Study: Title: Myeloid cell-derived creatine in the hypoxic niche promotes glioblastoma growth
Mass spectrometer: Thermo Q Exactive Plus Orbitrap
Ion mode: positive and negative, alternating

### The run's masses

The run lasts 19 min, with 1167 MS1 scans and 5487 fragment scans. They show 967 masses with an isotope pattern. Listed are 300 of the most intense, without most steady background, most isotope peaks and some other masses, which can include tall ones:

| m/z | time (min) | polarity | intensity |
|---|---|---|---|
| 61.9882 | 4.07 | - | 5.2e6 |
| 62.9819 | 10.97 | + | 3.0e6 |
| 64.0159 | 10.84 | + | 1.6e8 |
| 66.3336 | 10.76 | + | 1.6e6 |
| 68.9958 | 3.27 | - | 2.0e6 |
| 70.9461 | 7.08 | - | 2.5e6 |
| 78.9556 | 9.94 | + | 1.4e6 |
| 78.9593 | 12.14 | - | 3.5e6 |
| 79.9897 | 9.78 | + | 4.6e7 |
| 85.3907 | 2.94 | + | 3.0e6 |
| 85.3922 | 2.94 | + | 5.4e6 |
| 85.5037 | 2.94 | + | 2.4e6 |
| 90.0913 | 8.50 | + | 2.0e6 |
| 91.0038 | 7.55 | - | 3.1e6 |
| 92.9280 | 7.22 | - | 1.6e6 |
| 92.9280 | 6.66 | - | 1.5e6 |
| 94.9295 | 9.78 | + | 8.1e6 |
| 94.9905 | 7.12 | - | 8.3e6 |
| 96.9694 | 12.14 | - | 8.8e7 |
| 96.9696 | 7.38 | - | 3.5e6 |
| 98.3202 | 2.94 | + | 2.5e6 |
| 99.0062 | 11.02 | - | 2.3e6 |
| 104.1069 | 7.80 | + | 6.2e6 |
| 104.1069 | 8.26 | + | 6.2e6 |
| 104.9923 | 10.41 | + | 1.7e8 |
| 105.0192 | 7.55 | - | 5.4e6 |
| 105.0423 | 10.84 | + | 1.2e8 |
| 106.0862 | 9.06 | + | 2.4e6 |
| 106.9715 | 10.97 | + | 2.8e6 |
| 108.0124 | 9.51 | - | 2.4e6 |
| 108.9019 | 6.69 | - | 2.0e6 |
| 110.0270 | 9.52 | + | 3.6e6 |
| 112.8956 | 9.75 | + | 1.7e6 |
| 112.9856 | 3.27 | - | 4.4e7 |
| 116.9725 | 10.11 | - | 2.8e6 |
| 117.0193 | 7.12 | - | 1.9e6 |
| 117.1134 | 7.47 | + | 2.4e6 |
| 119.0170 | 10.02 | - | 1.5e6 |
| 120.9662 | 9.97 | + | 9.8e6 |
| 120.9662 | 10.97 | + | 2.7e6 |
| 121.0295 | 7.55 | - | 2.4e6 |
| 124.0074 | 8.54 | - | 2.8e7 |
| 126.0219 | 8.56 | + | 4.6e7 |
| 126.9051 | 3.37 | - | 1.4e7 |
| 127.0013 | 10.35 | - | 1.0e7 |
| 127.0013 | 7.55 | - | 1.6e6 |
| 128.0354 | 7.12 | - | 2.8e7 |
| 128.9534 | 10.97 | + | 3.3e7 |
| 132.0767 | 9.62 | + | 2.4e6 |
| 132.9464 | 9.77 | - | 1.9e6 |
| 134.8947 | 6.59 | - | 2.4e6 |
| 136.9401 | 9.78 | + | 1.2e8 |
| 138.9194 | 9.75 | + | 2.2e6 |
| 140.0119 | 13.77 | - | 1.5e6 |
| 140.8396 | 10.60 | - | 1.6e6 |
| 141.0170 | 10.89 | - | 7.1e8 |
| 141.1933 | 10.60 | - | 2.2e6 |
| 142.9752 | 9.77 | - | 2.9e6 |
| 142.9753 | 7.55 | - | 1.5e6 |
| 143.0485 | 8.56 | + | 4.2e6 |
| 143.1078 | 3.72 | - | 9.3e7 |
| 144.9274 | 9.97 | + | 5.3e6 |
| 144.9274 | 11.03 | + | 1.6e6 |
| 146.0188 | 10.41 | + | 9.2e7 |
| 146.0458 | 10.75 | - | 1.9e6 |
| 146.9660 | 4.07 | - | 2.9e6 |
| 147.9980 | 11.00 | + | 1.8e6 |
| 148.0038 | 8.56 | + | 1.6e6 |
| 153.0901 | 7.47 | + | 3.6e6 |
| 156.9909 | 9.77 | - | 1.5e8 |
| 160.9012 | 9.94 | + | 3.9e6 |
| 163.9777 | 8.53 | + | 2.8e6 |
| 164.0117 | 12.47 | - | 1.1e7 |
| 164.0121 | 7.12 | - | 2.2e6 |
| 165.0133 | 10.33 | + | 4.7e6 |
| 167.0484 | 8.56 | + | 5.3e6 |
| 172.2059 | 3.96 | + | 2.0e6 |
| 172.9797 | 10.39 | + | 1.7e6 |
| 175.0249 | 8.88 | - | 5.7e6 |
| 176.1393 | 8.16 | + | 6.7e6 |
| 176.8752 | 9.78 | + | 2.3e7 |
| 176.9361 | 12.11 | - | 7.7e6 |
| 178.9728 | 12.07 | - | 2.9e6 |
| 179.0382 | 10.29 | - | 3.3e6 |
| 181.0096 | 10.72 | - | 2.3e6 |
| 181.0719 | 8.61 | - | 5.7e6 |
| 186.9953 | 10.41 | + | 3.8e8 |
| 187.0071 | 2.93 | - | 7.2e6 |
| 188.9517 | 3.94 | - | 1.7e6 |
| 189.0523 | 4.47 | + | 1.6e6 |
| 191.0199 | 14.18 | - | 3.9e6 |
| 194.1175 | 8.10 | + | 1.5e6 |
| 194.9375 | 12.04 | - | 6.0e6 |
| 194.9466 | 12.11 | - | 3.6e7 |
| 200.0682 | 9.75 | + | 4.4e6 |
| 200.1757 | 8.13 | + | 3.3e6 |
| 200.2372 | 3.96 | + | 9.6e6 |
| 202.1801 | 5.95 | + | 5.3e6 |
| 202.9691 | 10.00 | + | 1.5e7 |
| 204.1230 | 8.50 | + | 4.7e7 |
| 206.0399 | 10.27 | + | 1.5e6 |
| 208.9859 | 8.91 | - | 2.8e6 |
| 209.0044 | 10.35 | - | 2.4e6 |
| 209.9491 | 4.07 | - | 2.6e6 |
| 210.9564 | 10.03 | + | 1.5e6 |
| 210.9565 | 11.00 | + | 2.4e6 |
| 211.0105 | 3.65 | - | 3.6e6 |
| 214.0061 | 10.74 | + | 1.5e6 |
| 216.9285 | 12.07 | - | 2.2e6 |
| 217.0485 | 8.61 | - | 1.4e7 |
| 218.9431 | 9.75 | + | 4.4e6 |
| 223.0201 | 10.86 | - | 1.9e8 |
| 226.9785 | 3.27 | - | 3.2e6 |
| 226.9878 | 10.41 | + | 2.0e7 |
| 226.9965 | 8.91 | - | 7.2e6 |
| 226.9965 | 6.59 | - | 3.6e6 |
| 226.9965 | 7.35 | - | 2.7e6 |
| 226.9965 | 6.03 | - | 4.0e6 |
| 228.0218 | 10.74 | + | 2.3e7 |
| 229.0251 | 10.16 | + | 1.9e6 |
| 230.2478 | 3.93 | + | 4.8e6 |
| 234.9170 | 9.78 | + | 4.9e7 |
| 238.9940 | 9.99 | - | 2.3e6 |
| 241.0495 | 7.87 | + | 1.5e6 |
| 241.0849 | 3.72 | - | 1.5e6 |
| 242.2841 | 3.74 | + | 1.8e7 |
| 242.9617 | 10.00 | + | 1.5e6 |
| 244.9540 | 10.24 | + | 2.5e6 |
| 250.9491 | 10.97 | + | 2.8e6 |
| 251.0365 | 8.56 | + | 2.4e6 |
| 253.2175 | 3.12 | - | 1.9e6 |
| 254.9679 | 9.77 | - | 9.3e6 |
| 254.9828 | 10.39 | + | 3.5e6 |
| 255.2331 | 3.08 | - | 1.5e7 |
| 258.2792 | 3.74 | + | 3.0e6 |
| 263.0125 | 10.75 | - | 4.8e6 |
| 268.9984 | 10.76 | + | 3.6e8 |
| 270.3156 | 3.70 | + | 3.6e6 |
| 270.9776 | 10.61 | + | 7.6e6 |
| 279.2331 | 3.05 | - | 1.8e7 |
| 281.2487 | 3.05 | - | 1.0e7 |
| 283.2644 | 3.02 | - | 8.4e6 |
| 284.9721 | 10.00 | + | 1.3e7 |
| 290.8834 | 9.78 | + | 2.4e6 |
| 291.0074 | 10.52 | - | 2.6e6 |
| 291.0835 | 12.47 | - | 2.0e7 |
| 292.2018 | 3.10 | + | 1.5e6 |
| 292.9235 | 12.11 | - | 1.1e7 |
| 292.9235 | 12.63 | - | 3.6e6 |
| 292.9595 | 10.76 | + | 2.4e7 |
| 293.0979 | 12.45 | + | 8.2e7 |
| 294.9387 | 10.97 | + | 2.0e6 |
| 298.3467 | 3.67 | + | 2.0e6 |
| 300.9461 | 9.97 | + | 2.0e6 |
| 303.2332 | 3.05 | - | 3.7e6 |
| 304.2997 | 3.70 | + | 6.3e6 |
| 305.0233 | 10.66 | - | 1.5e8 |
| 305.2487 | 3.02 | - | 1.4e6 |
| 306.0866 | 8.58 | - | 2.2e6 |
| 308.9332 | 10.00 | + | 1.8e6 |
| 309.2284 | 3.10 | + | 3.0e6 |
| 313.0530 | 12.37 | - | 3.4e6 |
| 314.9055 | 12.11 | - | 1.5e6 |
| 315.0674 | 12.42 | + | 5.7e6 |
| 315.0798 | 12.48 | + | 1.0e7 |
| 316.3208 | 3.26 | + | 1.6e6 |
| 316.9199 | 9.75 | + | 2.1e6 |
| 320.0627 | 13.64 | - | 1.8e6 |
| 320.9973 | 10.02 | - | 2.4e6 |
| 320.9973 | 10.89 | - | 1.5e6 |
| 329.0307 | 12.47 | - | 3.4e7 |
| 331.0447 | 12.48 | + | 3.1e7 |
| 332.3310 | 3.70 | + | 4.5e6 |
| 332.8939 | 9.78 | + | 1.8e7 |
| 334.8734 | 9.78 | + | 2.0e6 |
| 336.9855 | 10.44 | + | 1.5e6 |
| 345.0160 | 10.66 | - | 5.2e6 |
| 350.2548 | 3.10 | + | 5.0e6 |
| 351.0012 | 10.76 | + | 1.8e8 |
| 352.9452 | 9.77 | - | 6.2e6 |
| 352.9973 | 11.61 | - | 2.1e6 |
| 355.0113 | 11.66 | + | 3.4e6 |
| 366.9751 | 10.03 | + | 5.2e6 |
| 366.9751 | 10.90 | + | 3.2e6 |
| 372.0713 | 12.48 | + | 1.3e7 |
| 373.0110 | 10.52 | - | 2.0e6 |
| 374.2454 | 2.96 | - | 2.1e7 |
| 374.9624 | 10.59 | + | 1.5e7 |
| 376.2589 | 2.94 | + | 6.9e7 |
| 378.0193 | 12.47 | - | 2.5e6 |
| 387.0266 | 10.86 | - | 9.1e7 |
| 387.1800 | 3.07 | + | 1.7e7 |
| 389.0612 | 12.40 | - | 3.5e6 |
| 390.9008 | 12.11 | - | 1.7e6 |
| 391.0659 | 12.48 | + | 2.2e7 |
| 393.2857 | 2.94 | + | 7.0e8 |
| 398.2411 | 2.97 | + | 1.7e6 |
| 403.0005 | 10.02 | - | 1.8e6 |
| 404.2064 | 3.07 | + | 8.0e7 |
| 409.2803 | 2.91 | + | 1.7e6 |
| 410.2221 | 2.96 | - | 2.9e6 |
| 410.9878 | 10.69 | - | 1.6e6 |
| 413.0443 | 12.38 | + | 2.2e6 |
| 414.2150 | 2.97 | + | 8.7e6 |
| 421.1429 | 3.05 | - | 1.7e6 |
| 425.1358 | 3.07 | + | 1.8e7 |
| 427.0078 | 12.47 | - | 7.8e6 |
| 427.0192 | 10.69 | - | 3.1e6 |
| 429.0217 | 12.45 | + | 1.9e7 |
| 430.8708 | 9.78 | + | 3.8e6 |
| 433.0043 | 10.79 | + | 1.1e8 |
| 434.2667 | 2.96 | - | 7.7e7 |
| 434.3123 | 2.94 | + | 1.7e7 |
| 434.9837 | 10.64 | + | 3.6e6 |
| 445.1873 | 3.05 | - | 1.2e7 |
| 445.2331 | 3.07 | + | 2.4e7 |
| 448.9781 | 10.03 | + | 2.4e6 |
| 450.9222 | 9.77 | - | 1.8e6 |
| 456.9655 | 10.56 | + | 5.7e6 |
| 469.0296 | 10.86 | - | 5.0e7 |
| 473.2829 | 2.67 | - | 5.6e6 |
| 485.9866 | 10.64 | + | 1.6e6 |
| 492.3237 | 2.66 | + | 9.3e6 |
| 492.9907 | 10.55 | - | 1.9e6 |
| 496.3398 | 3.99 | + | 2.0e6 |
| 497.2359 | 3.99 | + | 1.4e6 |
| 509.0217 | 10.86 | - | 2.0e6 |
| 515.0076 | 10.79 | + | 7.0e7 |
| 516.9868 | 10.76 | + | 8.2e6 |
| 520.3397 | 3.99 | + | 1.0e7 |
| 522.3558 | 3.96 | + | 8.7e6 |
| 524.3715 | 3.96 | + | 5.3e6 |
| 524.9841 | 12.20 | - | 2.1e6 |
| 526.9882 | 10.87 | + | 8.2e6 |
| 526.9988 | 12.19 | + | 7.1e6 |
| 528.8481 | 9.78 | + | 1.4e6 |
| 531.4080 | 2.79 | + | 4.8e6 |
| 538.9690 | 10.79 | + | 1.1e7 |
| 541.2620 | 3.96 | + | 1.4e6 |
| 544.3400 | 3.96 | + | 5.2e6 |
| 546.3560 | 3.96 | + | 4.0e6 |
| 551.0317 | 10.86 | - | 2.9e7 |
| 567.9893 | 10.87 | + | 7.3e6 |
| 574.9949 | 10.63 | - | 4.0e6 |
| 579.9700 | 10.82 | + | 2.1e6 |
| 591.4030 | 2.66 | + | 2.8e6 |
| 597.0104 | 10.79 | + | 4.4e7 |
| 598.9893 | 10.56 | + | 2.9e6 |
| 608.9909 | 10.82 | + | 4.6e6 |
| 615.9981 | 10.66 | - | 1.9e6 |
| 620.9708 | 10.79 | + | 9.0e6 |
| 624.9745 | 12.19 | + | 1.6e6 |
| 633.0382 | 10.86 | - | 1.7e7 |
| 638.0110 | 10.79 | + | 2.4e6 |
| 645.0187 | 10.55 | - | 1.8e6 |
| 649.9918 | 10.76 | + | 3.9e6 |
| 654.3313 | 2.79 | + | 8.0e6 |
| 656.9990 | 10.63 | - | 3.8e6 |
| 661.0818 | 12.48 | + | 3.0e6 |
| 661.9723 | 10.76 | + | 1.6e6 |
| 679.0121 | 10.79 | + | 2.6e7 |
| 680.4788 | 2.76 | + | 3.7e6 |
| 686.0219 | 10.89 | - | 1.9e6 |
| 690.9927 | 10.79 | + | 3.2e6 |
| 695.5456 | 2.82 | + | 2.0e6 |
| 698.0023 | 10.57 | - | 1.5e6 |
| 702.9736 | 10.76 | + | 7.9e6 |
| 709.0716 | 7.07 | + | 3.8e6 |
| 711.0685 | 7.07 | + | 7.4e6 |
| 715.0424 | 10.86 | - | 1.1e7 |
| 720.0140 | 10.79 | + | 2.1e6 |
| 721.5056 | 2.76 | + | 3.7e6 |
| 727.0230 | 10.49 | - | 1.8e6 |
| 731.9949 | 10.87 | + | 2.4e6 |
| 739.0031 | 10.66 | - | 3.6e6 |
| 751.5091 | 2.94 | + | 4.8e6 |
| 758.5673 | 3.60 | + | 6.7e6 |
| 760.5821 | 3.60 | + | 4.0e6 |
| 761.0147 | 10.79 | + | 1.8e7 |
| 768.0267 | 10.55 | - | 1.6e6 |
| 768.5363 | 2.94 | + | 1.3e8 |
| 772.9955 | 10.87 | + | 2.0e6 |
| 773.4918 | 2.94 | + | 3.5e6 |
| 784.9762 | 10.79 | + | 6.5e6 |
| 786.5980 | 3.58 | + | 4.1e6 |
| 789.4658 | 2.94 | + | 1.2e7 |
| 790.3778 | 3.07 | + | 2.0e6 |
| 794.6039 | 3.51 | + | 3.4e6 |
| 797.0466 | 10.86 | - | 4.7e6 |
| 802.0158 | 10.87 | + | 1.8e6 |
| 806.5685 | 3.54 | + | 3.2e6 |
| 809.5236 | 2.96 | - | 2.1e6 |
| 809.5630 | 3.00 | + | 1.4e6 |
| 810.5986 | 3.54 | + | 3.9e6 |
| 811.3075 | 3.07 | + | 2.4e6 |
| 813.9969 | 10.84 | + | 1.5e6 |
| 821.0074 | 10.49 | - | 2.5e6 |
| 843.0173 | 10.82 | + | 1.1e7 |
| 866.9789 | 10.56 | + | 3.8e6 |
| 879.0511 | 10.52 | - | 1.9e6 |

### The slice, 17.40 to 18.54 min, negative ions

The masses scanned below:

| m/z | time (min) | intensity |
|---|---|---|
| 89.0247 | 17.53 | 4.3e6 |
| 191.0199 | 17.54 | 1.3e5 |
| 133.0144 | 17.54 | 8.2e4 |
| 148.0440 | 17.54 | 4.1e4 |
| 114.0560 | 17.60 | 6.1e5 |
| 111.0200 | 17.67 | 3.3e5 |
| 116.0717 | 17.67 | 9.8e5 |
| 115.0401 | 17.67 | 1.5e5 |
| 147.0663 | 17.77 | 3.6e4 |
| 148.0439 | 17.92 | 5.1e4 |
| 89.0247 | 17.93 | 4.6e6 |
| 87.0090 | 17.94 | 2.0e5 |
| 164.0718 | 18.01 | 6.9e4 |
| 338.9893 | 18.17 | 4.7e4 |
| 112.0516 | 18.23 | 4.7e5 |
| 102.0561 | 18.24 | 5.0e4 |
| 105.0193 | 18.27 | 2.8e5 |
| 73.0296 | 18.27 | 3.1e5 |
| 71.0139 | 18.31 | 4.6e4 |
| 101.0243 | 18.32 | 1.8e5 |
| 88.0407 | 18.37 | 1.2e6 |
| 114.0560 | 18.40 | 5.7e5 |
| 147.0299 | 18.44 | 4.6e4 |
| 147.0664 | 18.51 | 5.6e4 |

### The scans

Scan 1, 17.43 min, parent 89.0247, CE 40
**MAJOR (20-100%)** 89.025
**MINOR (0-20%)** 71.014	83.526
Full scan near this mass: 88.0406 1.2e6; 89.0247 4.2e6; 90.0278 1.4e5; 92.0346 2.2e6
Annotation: Likely formula C3H6O3 ([M-H]-, ion C3H5O3-). This scan alone may not settle the call.
Assigned peaks: 71.014 C3H3O2-; 89.025 precursor

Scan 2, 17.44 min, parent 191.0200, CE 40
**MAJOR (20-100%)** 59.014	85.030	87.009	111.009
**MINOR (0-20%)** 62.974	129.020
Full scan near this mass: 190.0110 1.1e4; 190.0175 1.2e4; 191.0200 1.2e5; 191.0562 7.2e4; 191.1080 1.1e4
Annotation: Level 3: C6H8O7 | [M-H]- | Citric acid or isomer | O=C(O)CC(O)(CC(=O)O)C(=O)O.
Assigned peaks: 59.014 C2H3O2-; 85.030 C4H5O2-; 87.009 C3H3O3-; 111.009 C5H3O3-; 129.020 C5H5O4-

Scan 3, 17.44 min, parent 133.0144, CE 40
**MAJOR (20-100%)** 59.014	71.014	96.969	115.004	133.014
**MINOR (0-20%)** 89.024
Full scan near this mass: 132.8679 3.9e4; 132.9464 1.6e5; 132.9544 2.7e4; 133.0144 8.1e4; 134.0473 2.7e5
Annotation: Ion formula C4H5O5-; adduct and structure open.
Assigned peaks: 59.014 C2H3O2-; 71.014 C3H3O2-; 89.024 C3H5O3-; 115.004 C4H3O4-; 133.014 precursor

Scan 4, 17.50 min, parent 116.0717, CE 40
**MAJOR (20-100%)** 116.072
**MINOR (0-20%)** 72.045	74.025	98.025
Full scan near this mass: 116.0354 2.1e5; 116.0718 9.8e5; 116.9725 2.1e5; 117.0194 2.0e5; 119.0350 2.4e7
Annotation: Ion formula C5H10NO2-; adduct and structure open.
Assigned peaks: 72.045 C3H6NO-; 74.025 C2H4NO2-; 116.072 precursor

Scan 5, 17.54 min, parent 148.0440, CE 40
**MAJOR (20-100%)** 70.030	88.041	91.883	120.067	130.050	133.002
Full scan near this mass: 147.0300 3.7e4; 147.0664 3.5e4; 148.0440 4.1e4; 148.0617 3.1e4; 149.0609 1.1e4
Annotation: Tentative composition C5H10NO2S-. This scan alone may not settle the call. Much of the strong signal is not assigned to this ion.

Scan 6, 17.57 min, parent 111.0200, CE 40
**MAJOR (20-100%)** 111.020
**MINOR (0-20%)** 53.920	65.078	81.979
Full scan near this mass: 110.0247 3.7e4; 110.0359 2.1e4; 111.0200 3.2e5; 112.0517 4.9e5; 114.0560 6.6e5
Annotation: Tentative composition C4H3N2O2-.

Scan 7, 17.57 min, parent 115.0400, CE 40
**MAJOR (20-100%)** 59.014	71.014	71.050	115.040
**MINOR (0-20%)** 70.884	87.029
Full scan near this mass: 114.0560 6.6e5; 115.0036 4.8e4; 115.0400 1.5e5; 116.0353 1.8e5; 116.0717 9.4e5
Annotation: Likely formula C5H8O3 ([M-H]-, ion C5H7O3-).
Chance of each structure for C5H8O3 [M-H]-: 12% 4-methyloxetane-2-carboxylic acid, CC1CC(C(=O)O)O1; 11% Hydroxyethyl acrylate, C=CC(=O)OCCO; 7% 4-hydroxy-2-oxopentanal, CC(O)CC(=O)C=O (in silico); 70% other
Assigned peaks: 59.014 C2H3O2-; 71.014 C3H3O2-; 71.050 C4H7O-; 115.040 precursor

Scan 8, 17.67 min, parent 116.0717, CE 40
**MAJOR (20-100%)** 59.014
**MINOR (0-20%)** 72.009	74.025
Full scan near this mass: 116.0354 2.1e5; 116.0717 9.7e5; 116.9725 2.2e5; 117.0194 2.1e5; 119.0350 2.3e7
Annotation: Ion formula C5H10NO2-; adduct and structure open.
Assigned peaks: 59.014 C2H3O2-

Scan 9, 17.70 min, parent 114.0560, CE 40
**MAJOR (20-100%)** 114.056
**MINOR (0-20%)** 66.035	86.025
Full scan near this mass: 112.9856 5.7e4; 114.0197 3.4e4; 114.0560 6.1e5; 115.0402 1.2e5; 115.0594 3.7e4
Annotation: [M-H]- of C5H9NO2: Proline, O=C(O)C1CCCN1, or an isomer much like it.
Chance of each structure for C5H9NO2 [M-H]-: 48% Proline, O=C(O)C1CCCN1; 52% other
Assigned peaks: 66.035 C4H4N-; 86.025 C3H4NO2-; 114.056 precursor

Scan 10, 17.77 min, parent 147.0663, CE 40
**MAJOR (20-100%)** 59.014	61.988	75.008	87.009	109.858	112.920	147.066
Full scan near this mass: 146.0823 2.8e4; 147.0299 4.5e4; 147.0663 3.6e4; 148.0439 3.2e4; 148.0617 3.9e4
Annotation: Ion formula C6H11O4-; adduct and structure open. The spectrum may be mixed.

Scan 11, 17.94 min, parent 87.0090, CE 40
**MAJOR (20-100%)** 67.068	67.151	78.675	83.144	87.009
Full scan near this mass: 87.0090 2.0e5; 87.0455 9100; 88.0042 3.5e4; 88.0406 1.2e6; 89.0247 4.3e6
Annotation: Ion formula C3H3O3-; adduct and structure open. This scan alone may not settle the call. Much of the strong signal is not assigned to this ion.

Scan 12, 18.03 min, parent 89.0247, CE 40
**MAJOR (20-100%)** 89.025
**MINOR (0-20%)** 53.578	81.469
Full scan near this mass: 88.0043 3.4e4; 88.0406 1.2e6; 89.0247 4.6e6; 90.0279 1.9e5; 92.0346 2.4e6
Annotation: Ion formula C3H5O3-; adduct and structure open. This scan alone may not settle the call.

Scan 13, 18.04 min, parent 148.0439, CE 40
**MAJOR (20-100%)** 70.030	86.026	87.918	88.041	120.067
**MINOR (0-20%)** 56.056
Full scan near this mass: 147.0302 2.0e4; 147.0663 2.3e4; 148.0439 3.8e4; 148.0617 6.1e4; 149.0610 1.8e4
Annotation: Ion formula C5H10NO2S-; adduct and structure open. Much of the strong signal is not assigned to this ion. The spectrum may be mixed.

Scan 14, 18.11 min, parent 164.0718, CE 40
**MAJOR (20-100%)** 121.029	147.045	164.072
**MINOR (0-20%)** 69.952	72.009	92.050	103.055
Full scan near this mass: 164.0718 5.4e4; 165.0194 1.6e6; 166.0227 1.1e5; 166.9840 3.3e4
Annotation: [M-H]- of C9H11NO2; best candidate, uncertain: Phenylalanine, NC(Cc1ccccc1)C(=O)O.
Chance of each structure for C9H11NO2 [M-H]-: 54% Phenylalanine, NC(Cc1ccccc1)C(=O)O; 46% other
Assigned peaks: 72.009 C2H2NO2-; 92.050 C6H6N-; 103.055 C8H7-; 121.029 C7H5O2-; 147.045 C9H7O2-; 164.072 precursor

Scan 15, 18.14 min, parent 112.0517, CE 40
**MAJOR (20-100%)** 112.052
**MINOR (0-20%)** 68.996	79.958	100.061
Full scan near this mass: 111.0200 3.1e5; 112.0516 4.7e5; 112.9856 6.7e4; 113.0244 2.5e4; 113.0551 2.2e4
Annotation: Tentative composition C4H6N3O-.

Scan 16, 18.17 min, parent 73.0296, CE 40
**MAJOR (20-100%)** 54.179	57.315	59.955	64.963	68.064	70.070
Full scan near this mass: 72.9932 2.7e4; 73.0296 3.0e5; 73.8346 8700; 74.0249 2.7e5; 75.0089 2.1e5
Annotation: Tentative composition C3H5O2-. Much of the strong signal is not assigned to this ion.

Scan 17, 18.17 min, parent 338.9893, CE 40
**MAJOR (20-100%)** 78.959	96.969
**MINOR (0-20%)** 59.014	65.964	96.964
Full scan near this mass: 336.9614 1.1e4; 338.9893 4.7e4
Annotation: Reads as inorganic or metal-containing ion.

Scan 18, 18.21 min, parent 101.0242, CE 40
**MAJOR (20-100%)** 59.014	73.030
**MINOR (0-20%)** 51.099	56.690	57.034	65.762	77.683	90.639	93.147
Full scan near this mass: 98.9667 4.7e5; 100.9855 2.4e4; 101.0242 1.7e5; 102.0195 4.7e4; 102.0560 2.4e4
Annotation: Ion formula C4H5O3-; adduct and structure open.
Assigned peaks: 57.034 C3H5O-; 59.014 C2H3O2-; 73.030 C3H5O2-

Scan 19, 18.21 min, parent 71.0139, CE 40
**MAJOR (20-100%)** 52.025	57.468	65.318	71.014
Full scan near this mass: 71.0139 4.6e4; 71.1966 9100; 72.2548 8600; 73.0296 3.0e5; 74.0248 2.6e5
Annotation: Ion formula C3H3O2-; adduct and structure open. Another ion of the same compound would help confirm this.

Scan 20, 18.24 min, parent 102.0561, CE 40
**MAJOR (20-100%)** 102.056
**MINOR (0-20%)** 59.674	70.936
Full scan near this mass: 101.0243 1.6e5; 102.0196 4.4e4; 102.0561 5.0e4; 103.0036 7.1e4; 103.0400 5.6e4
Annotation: Ion formula C4H8NO2-; adduct and structure open. This scan alone may not settle the call. The spectrum may be mixed.

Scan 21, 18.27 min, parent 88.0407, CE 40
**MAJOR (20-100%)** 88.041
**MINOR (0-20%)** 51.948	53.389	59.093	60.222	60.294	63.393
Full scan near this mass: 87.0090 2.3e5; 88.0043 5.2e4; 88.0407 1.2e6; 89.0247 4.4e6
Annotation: Tentative composition C3H6NO2-. May be an in-source fragment.

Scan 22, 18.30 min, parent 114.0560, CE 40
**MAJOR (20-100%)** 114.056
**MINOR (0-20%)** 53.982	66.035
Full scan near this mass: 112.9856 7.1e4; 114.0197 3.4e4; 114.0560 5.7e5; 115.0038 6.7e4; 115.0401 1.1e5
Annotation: Likely formula C5H9NO2 ([M-H]-, ion C5H8NO2-). This scan alone may not settle the call.
Assigned peaks: 66.035 C4H4N-; 114.056 precursor

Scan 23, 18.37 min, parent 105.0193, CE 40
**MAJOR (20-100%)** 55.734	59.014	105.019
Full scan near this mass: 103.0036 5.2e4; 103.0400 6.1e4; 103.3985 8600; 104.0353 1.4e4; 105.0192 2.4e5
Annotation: Ion formula C3H5O4-; adduct and structure open. This scan alone may not settle the call.
Assigned peaks: 59.014 C2H3O2-; 105.019 precursor

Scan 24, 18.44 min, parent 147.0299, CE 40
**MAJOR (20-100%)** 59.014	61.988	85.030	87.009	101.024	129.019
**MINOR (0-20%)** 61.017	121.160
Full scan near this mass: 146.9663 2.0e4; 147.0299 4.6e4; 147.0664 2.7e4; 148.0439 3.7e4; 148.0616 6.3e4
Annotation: Ion formula C5H7O5-; adduct and structure open. The spectrum may be mixed.

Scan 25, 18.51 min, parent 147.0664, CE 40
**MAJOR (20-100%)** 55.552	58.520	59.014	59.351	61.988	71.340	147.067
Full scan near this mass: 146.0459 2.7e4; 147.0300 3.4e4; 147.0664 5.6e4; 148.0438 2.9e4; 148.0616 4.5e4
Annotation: Ion formula C6H11O4-; adduct and structure open. Much of the strong signal is not assigned to this ion.

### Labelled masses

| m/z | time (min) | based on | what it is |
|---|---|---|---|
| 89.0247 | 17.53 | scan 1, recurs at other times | probably C3H6O3 [M-H]- (perhaps background, or a peak's tail) |
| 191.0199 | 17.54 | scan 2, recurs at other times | tentatively Citric acid or an isomer, C6H8O7 [M-H]- (perhaps background, or a peak's tail) |
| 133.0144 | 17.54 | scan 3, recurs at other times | C4H5O5- (perhaps background, or a peak's tail) |
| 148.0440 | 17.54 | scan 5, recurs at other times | tentatively C5H10NO2S- (the spectrum may be mixed) (perhaps background, or a peak's tail) |
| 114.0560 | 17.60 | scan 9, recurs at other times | Proline or an isomer, C5H9NO2 [M-H]- (perhaps background, or a peak's tail) |
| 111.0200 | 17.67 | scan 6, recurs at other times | tentatively C4H3N2O2- (perhaps background, or a peak's tail) |
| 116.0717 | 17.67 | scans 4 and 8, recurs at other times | C5H10NO2- (perhaps background, or a peak's tail) |
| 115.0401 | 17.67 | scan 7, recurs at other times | probably C5H8O3 [M-H]- (perhaps background, or a peak's tail) |
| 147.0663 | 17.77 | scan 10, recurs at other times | probably C6H11O4- (the spectrum may be mixed) (perhaps background, or a peak's tail) |
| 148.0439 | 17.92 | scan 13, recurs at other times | probably C5H10NO2S- (the spectrum may be mixed) (perhaps background, or a peak's tail) |
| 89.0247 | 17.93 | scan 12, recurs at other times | probably C3H5O3- (perhaps background, or a peak's tail) |
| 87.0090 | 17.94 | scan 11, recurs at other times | probably C3H3O3- (the spectrum may be mixed) (perhaps background, or a peak's tail) |
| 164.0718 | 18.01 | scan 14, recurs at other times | tentatively Phenylalanine, C9H11NO2 [M-H]- (perhaps background, or a peak's tail) |
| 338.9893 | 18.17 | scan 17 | probably an inorganic or metal-containing ion |
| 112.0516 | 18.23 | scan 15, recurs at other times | tentatively C4H6N3O- (perhaps background, or a peak's tail) |
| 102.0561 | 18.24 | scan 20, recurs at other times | probably C4H8NO2- (the spectrum may be mixed) (perhaps background, or a peak's tail) |
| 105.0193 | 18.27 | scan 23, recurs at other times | probably C3H5O4- (perhaps background, or a peak's tail) |
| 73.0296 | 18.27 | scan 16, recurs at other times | tentatively C3H5O2- (the spectrum may be mixed) (perhaps background, or a peak's tail) |
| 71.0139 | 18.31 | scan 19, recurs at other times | probably C3H3O2- (perhaps background, or a peak's tail) |
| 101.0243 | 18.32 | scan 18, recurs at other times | C4H5O3- (perhaps background, or a peak's tail) |
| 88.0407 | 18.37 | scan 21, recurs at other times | tentatively C3H6NO2- (perhaps background, or a peak's tail) |
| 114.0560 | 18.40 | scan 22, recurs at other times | probably C5H9NO2 [M-H]- (perhaps background, or a peak's tail) |
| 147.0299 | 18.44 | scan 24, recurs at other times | probably C5H7O5- (the spectrum may be mixed) (perhaps background, or a peak's tail) |
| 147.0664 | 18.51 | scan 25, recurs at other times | probably C6H11O4- (the spectrum may be mixed) (perhaps background, or a peak's tail) |